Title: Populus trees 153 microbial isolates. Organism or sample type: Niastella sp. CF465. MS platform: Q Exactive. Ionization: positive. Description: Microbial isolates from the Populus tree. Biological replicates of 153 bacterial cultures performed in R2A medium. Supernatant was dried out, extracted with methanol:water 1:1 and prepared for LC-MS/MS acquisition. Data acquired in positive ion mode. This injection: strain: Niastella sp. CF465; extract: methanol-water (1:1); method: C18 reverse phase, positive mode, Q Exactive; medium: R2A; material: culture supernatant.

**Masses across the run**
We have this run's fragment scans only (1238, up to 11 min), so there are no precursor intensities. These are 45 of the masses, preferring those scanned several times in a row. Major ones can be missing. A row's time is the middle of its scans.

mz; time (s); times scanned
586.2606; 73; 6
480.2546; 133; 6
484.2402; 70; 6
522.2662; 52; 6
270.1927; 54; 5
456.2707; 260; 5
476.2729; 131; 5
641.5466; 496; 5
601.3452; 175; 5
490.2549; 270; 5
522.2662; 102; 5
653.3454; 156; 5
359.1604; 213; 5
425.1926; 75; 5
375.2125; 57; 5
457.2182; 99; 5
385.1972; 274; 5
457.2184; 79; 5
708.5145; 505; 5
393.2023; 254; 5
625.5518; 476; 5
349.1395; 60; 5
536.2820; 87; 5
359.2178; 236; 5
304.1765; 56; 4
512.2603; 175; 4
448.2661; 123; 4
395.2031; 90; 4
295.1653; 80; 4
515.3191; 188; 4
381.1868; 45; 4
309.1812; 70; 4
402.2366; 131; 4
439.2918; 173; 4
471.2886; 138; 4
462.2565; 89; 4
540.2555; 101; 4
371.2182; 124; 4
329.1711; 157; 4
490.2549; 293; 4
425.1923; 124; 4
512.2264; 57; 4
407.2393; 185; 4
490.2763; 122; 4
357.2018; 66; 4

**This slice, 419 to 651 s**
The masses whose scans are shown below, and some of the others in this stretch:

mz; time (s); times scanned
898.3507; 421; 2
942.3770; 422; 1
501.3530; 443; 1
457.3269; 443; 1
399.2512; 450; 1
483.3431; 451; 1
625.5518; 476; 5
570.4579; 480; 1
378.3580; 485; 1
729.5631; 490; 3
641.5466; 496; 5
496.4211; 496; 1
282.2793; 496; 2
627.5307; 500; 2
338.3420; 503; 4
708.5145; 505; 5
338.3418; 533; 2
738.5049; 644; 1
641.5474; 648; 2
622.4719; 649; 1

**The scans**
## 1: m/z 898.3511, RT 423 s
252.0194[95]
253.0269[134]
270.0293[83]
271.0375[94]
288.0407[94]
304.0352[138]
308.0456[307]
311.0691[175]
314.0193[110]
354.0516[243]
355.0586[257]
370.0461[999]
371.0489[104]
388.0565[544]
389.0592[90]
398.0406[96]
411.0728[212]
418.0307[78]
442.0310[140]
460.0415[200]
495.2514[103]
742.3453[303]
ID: No formula scored well. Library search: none.

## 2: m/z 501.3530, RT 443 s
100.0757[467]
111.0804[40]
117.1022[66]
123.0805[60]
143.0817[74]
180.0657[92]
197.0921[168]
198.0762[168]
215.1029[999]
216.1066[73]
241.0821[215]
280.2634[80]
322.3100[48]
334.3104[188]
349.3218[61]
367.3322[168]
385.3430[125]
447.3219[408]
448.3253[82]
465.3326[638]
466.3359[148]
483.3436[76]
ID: Mass differences fit 2 H2O to 465.3326, 3 H2O to 447.3219. Assigned ions: 465.3326 C26H45N2O5+, 215.1029 C9H15N2O4+. Likely formula C26H48N2O7 ([M+H]+, ion C26H49N2O7+).

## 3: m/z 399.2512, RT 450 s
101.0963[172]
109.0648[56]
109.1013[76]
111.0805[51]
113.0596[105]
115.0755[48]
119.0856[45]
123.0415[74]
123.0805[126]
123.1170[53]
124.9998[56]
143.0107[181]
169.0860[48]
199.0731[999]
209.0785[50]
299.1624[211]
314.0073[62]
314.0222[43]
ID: Fragment formulas: 299.1624 C12H28O6P+, 199.0731 C6H16O5P+, 143.0107 C2H8O5P+. [M+H]+ of C18H39O7P, probably Tri(butoxyethyl)phosphate, CCCCOCCOP(=O)(OCCOCCCC)OCCOCCCC.
Candidates for C18H39O7P [M+H]+, with the chance of each: Tri(butoxyethyl)phosphate, CCCCOCCOP(=O)(OCCOCCCC)OCCOCCCC 0.90; something else 0.10

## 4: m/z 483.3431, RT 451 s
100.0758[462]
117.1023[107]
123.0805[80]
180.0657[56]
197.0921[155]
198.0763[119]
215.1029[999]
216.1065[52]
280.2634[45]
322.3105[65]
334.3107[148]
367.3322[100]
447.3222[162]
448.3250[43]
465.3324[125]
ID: Assigned product ions: 447.3222 C26H43N2O4+, 215.1029 C9H15N2O4+, 100.0758 C5H10NO+. Composition C26H47N2O6+; not identified further.

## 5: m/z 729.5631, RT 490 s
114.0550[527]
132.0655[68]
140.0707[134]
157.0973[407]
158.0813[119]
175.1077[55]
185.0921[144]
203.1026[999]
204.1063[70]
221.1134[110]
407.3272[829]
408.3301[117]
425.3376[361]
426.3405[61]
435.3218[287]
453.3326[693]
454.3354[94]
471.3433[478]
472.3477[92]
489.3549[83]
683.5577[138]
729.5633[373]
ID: Mass differences fit CH2O2 to 683.5577. Fragments with one fitting formula: 158.0813 C7H12NO3+, 157.0973 C7H13N2O2+, 140.0707 C7H10NO2+, 132.0655 C5H10NO3+, 114.0550 C5H8NO2+. Candidate ion formulas, none certain: C41H81N2O4S2+ 0.10. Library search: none.

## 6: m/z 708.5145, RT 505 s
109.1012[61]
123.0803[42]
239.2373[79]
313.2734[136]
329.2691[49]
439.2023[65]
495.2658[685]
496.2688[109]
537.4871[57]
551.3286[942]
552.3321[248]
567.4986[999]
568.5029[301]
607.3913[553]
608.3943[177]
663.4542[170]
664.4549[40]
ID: Ion formula probably C37H75NO9P+. This scan alone may not settle the call.

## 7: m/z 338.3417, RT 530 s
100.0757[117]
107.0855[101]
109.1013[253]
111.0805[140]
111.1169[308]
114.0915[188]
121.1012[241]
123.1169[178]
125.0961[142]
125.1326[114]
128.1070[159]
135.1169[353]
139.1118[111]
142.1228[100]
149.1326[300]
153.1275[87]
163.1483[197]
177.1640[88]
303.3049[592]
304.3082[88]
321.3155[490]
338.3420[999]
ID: Losses: H3N (ammonia) to 321.3155. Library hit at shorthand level: FA 22:1 amide | C22H43NO | [M+H]+.

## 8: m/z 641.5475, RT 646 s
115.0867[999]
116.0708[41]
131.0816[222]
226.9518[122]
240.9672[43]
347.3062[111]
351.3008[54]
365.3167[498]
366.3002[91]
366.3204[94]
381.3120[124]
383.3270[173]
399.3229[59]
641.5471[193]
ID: Likely formula C37H72N2O6 ([M+H]+, ion C37H73N2O6+).

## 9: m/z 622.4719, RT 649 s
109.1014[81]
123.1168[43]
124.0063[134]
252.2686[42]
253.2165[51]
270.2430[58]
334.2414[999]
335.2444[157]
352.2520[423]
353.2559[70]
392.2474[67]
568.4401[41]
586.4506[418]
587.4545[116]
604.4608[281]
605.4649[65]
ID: Mass differences fit H2O to 604.4608, 2 H2O to 586.4506. Fragments with one fitting formula: 109.1014 C8H13+. No formula scored well. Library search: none.

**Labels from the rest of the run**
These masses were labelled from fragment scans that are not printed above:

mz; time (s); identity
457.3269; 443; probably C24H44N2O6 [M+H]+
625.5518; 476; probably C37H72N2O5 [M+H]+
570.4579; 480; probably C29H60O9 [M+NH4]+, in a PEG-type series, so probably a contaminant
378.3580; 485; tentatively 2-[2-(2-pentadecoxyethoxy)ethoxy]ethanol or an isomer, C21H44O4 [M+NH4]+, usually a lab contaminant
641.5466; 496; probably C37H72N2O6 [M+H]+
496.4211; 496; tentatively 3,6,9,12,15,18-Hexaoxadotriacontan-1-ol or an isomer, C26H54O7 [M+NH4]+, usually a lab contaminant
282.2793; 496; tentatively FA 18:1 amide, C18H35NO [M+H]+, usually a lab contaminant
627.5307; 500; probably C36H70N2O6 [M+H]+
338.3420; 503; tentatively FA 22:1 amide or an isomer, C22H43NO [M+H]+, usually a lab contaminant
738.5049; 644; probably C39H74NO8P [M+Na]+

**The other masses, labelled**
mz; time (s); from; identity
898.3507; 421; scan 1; unlabelled
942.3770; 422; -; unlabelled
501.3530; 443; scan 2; probably C26H48N2O7 [M+H]+
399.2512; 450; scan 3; likely Tri(butoxyethyl)phosphate, C18H39O7P [M+H]+, usually a lab contaminant
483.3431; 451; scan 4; C26H47N2O6+
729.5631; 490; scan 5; unlabelled
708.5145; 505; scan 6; tentatively C37H75NO9P+
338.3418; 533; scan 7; putatively FA 22:1 amide, C22H43NO [M+H]+, usually a lab contaminant
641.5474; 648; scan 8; probably C37H72N2O6 [M+H]+
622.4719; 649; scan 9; unlabelled